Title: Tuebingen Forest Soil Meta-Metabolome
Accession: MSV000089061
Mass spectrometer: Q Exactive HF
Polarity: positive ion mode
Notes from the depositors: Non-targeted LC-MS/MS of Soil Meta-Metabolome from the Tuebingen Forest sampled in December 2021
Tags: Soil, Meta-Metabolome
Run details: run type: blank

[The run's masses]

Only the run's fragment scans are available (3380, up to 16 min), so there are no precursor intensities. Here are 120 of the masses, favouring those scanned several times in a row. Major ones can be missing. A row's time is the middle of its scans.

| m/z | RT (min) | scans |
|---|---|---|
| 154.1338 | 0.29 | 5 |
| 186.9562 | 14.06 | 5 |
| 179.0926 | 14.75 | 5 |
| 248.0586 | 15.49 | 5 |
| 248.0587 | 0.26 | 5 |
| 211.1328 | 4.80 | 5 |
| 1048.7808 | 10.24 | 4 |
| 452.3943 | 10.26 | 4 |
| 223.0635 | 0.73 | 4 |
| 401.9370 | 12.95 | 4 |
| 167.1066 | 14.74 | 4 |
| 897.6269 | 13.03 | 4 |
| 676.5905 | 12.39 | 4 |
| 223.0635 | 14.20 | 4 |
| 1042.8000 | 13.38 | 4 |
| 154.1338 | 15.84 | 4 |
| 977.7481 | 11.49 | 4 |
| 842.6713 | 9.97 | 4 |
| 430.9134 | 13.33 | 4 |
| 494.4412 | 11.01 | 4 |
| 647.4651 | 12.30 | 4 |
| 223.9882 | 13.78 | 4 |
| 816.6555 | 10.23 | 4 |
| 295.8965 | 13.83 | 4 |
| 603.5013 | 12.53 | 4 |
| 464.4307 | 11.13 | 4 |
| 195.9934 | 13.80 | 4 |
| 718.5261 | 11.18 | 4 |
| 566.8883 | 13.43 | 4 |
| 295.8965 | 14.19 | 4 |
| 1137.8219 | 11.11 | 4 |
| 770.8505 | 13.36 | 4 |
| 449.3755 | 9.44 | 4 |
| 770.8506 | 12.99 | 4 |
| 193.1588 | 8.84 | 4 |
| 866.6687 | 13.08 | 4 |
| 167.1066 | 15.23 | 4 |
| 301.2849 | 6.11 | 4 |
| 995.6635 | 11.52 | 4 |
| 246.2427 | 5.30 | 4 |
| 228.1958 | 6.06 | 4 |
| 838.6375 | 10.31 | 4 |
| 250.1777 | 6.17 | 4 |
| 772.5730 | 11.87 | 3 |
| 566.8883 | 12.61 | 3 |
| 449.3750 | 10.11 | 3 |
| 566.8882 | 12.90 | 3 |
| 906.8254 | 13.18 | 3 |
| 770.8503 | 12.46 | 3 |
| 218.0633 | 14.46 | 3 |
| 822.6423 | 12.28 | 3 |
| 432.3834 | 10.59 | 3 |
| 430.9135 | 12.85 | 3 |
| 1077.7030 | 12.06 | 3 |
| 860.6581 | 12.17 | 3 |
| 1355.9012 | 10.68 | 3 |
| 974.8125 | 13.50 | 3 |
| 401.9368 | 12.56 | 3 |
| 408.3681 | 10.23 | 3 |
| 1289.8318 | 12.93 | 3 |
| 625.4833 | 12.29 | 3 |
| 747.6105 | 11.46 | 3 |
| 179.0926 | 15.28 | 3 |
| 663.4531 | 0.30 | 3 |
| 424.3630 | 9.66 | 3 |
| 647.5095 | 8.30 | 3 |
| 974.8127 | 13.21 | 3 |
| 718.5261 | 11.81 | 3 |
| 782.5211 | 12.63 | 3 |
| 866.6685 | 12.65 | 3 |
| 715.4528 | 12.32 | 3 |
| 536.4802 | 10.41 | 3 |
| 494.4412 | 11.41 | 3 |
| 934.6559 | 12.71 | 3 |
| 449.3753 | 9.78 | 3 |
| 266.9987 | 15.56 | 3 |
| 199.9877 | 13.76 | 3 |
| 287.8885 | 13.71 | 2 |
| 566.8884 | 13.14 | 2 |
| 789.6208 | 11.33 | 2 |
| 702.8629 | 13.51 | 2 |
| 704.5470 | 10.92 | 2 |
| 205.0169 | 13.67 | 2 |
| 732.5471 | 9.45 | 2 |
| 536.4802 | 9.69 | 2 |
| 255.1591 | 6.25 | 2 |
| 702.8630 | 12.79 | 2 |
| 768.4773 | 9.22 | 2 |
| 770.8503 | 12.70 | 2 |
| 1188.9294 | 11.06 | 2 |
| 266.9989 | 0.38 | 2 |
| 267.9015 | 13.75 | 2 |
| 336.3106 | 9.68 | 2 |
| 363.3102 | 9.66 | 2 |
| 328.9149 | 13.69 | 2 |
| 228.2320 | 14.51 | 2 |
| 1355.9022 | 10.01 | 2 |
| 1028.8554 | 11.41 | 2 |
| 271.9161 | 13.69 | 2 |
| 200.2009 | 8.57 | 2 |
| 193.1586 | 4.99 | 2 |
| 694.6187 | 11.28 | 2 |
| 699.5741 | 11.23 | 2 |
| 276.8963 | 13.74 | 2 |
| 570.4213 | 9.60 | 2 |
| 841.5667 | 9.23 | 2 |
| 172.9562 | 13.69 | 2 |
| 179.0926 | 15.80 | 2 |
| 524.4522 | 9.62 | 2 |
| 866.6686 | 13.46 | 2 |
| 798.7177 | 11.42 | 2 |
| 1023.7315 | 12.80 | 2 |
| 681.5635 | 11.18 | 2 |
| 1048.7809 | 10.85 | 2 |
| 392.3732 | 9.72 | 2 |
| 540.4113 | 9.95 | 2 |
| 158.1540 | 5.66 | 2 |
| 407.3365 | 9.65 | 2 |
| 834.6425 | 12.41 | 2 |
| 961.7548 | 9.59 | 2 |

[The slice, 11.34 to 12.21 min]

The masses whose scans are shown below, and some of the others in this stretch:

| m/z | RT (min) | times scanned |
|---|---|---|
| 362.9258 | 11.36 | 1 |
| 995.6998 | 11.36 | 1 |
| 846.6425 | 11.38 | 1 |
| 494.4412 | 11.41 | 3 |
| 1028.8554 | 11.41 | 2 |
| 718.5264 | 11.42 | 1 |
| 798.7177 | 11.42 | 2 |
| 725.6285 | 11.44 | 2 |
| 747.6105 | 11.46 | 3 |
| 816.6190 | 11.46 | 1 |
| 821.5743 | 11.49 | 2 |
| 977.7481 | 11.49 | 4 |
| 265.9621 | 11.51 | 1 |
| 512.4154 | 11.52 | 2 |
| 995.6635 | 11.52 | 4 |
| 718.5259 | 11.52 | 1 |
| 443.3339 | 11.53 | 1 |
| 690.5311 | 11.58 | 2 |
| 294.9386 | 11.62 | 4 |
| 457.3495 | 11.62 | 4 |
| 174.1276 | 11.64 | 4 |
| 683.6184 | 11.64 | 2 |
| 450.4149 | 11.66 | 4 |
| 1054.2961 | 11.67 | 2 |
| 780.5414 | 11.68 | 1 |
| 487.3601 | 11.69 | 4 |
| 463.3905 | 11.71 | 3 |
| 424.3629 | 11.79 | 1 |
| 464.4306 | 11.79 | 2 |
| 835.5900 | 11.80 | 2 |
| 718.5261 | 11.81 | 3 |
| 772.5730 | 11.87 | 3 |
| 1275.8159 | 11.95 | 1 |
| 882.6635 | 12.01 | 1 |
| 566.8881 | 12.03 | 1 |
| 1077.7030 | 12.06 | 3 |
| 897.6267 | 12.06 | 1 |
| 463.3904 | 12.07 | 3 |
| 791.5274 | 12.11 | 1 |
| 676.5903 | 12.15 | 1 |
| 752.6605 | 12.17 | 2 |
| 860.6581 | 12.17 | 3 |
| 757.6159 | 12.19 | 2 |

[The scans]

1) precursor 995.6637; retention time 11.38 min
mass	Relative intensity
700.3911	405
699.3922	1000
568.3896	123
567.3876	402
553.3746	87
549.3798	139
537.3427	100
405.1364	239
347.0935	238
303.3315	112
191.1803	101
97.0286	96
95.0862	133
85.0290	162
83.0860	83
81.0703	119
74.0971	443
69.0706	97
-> Fragments with one fitting formula: 97.0286 C5H5O2+, 95.0862 C7H11+, 85.0290 C4H5O2+, 83.0860 C6H11+, 81.0703 C6H9+, 74.0971 C4H12N+, 69.0706 C5H9+. No confident formula. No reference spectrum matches.

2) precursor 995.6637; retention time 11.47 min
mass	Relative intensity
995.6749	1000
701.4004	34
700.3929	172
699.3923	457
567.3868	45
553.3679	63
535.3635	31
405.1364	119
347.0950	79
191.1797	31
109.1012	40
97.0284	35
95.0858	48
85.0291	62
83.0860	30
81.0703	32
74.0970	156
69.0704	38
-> Fragments with one fitting formula: 109.1012 C8H13+, 97.0284 C5H5O2+, 95.0858 C7H11+, 85.0291 C4H5O2+, 83.0860 C6H11+, 81.0703 C6H9+, 74.0970 C4H12N+, 69.0704 C5H9+. No confident formula. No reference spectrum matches.

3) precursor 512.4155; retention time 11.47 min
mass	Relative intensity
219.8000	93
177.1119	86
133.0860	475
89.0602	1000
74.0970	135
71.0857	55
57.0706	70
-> [M+NH4]+ of C26H54O8; a weak lead is Dodecylheptaglycol, CCCCCCCCCCCCOCCOCCOCCOCCOCCOCCOCCO or something close to it. Confidence 0.57.
Peaks:
- 57.0706 C4H9+
- 71.0857 C5H11+
- 89.0602 C4H9O2+
- 133.0860 C6H13O3+
- 177.1119 C8H17O4+

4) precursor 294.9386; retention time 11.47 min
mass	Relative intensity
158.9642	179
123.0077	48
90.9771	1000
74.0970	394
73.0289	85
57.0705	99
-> Likely salt cluster ion. Confidence 0.80.

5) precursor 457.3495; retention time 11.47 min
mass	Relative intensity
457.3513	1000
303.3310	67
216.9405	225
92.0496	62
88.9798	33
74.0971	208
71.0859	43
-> Fragments with one fitting formula: 92.0496 C6H6N+, 74.0971 C4H12N+, 71.0859 C5H11+. No confident formula. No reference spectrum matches.

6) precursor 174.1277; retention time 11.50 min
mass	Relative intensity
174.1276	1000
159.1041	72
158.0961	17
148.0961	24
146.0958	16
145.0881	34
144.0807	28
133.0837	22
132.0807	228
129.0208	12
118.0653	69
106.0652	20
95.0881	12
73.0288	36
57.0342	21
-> Likely 2,2,4-Trimethyl-1,2-dihydroquinoline, CC1=CC(C)(C)Nc2ccccc21 (C12H15N, [M+H]+). Confidence 0.73.
Possible structures for C12H15N [M+H]+ (probability):
- 2,2,4-Trimethyl-1,2-dihydroquinoline, CC1=CC(C)(C)Nc2ccccc21, p=73%
- something else, p=27%
Peaks:
- 106.0652 C7H8N+ (loss of C5H8)
- 118.0653 C8H8N+ (loss of C4H8)
- 132.0807 C9H10N+ (loss of C3H6)
- 144.0807 C10H10N+ (loss of C2H6)
- 158.0961 C11H12N+ (loss of CH4)
- 159.1041 C11H13N+•
- 174.1276 C12H16N+ precursor

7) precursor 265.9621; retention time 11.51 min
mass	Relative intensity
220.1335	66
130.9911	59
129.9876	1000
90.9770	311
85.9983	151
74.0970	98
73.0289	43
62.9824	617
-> Likely inorganic or metal-containing ion. Confidence 0.80.

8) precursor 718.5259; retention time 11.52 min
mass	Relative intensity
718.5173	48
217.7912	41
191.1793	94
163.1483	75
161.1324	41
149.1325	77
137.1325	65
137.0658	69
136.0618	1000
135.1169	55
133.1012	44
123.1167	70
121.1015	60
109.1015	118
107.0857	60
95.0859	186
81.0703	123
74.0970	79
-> Best ion formula, uncertain: C43H68N5O4+. Confidence 0.65.
Peaks:
- 74.0970 C4H12N+
- 81.0703 C6H9+
- 95.0859 C7H11+
- 107.0857 C8H11+
- 109.1015 C8H13+
- 121.1015 C9H13+
- 123.1167 C9H15+
- 133.1012 C10H13+
- 135.1169 C10H15+
- 137.1325 C10H17+
- 149.1325 C11H17+
- 161.1324 C12H17+
- 163.1483 C12H19+
- 191.1793 C14H23+

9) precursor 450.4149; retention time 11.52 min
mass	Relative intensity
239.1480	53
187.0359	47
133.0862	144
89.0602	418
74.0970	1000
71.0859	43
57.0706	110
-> Best ion formula, uncertain: C25H56NO5+. Confidence 0.66.
Peaks:
- 57.0706 C4H9+
- 71.0859 C5H11+

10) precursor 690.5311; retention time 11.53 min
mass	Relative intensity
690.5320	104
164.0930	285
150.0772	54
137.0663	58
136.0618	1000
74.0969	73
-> Fragments with one fitting formula: 136.0618 C5H6N5+, 74.0969 C4H12N+. No confident formula. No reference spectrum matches.

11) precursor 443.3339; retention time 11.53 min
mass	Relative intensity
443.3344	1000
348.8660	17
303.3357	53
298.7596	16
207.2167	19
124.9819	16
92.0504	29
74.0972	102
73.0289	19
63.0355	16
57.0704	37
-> Ion formula C23H48NaO6+; adduct and structure open. Another ion of the same compound would help confirm this.

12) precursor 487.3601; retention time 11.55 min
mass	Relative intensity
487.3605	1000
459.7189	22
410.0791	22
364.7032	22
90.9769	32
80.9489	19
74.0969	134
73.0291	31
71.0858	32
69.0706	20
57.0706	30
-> Ion formula C25H52NaO7+; adduct and structure open. Another ion of the same compound would help confirm this.

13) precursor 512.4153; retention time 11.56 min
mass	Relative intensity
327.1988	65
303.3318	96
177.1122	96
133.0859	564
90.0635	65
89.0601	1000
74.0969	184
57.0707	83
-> [M+NH4]+ of C26H54O8; a weak lead is Dodecylheptaglycol, CCCCCCCCCCCCOCCOCCOCCOCCOCCOCCOCCO or something close to it. Confidence 0.57.
Peaks:
- 57.0707 C4H9+
- 89.0601 C4H9O2+
- 133.0859 C6H13O3+
- 177.1122 C8H17O4+

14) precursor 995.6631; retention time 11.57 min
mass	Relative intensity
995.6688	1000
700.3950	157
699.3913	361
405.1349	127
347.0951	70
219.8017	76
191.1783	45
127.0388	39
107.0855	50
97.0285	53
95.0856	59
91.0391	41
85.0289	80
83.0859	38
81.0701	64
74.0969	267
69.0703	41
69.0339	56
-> Fragments with one fitting formula: 107.0855 C8H11+, 97.0285 C5H5O2+, 95.0856 C7H11+, 91.0391 C3H7O3+, 85.0289 C4H5O2+, 83.0859 C6H11+, 81.0701 C6H9+, 74.0969 C4H12N+, 69.0703 C5H9+, 69.0339 C4H5O+. No confident formula. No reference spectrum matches.

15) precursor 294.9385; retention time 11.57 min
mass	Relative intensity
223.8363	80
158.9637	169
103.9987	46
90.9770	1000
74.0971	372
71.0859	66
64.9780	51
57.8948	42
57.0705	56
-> Likely salt cluster ion. Confidence 0.80.

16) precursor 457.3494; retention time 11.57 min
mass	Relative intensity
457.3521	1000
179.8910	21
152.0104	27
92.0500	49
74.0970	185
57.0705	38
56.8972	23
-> Fragments with one fitting formula: 92.0500 C6H6N+, 74.0970 C4H12N+, 57.0705 C4H9+. No confident formula. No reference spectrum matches.

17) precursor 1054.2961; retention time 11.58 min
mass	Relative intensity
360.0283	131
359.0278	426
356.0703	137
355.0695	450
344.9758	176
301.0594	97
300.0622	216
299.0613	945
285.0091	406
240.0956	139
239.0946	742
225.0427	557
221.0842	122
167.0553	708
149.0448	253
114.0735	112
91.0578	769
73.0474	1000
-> Likely siloxane background ion. Confidence 0.95.

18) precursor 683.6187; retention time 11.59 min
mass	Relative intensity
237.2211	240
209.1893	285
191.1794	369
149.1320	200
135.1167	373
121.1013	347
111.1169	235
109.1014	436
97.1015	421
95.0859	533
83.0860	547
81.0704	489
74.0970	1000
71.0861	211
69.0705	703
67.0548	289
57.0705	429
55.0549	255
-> Fragments with one fitting formula: 121.1013 C9H13+, 111.1169 C8H15+, 109.1014 C8H13+, 97.1015 C7H13+, 95.0859 C7H11+, 83.0860 C6H11+, 81.0704 C6H9+, 74.0970 C4H12N+, 71.0861 C5H11+, 69.0705 C5H9+, 67.0548 C5H7+, 57.0705 C4H9+. No confident formula. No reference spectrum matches.

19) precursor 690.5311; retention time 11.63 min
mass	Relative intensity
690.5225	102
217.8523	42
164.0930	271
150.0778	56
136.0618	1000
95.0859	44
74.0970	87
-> Fragments with one fitting formula: 150.0778 C6H8N5+, 136.0618 C5H6N5+, 74.0970 C4H12N+. No confident formula. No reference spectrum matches.

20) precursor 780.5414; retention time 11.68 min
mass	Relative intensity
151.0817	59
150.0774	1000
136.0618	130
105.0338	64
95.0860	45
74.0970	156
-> Fragments with one fitting formula: 136.0618 C5H6N5+, 74.0970 C4H12N+. No confident formula. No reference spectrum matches.

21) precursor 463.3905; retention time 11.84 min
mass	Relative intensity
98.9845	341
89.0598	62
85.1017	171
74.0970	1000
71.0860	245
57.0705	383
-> Best ion formula, uncertain: C26H56O4P+. Confidence 0.75.
Peaks:
- 57.0705 C4H9+
- 71.0860 C5H11+
- 85.1017 C6H13+
- 98.9845 H4O4P+

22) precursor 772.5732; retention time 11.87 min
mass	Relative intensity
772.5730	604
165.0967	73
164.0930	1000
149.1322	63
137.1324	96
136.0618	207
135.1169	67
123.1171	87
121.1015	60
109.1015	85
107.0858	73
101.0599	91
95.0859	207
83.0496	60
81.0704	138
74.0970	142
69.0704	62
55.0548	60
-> Fragments with one fitting formula: 136.0618 C5H6N5+, 135.1169 C10H15+, 123.1171 C9H15+, 121.1015 C9H13+, 109.1015 C8H13+, 107.0858 C8H11+, 101.0599 C5H9O2+, 95.0859 C7H11+, 83.0496 C5H7O+, 81.0704 C6H9+, 74.0970 C4H12N+, 69.0704 C5H9+, 55.0548 C4H7+. No confident formula. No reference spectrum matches.

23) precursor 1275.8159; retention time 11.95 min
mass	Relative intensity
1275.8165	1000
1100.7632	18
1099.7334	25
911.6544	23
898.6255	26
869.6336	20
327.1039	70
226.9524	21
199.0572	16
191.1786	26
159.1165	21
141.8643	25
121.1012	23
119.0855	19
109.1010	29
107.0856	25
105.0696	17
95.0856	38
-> Fragments with one fitting formula: 121.1012 C9H13+, 119.0855 C9H11+, 107.0856 C8H11+, 95.0856 C7H11+. No confident formula. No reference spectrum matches.

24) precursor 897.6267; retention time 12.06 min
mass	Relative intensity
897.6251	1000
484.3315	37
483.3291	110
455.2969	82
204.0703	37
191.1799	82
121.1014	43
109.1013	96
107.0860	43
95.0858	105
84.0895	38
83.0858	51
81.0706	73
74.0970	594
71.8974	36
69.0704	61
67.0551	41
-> Fragments with one fitting formula: 121.1014 C9H13+, 109.1013 C8H13+, 107.0860 C8H11+, 95.0858 C7H11+, 83.0858 C6H11+, 81.0706 C6H9+, 74.0970 C4H12N+, 69.0704 C5H9+. No confident formula. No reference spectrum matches.

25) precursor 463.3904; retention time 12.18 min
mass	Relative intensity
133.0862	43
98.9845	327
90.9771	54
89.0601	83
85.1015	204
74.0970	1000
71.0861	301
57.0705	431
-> Best ion formula, uncertain: C26H56O4P+. Confidence 0.75.
Peaks:
- 57.0705 C4H9+
- 71.0861 C5H11+
- 85.1015 C6H13+
- 98.9845 H4O4P+

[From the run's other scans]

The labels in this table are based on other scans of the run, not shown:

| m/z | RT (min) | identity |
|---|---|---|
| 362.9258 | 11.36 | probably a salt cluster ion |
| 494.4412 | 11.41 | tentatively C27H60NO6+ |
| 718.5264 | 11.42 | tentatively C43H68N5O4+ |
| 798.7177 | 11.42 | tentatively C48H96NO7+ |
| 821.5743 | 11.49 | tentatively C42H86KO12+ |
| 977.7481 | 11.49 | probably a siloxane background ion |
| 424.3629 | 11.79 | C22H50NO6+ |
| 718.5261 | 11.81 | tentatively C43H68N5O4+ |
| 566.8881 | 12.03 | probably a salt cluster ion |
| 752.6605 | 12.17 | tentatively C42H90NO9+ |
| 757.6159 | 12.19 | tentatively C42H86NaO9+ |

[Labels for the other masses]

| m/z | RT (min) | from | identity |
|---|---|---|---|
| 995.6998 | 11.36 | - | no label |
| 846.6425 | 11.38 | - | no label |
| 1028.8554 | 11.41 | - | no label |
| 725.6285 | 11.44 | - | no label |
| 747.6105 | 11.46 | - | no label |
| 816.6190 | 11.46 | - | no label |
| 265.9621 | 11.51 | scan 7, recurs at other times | probably an inorganic or metal-containing ion (perhaps background, or a peak's tail) |
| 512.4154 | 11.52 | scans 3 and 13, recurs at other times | tentatively Dodecylheptaglycol or an isomer, C26H54O8 [M+NH4]+, usually a lab contaminant (perhaps background, or a peak's tail) |
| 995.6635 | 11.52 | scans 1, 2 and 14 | no label |
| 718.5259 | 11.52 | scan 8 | tentatively C43H68N5O4+ |
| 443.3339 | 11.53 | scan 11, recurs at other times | probably C23H48NaO6+ (perhaps background, or a peak's tail) |
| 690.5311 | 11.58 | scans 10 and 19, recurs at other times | no label (perhaps background, or a peak's tail) |
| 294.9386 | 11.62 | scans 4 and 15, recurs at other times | probably a salt cluster ion (perhaps background, or a peak's tail) |
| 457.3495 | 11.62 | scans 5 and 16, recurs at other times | no label (perhaps background, or a peak's tail) |
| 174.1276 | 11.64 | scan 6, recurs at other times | likely 2,2,4-Trimethyl-1,2-dihydroquinoline, C12H15N [M+H]+, usually a lab contaminant (perhaps background, or a peak's tail) |
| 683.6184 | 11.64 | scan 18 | no label |
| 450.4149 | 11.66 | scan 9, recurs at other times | tentatively C25H56NO5+ (perhaps background, or a peak's tail) |
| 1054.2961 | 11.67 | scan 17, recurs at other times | probably a siloxane background ion (perhaps background, or a peak's tail) |
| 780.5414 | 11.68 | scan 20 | no label |
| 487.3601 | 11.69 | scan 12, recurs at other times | probably C25H52NaO7+ (perhaps background, or a peak's tail) |
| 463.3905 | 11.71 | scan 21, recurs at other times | tentatively C26H56O4P+ (perhaps background, or a peak's tail) |
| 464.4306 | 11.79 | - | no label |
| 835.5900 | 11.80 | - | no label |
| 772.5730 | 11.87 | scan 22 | no label |
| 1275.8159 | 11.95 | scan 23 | no label |
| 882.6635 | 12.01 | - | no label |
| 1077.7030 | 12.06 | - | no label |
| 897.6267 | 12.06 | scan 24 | no label |
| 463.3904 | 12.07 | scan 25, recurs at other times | tentatively C26H56O4P+ (perhaps background, or a peak's tail) |
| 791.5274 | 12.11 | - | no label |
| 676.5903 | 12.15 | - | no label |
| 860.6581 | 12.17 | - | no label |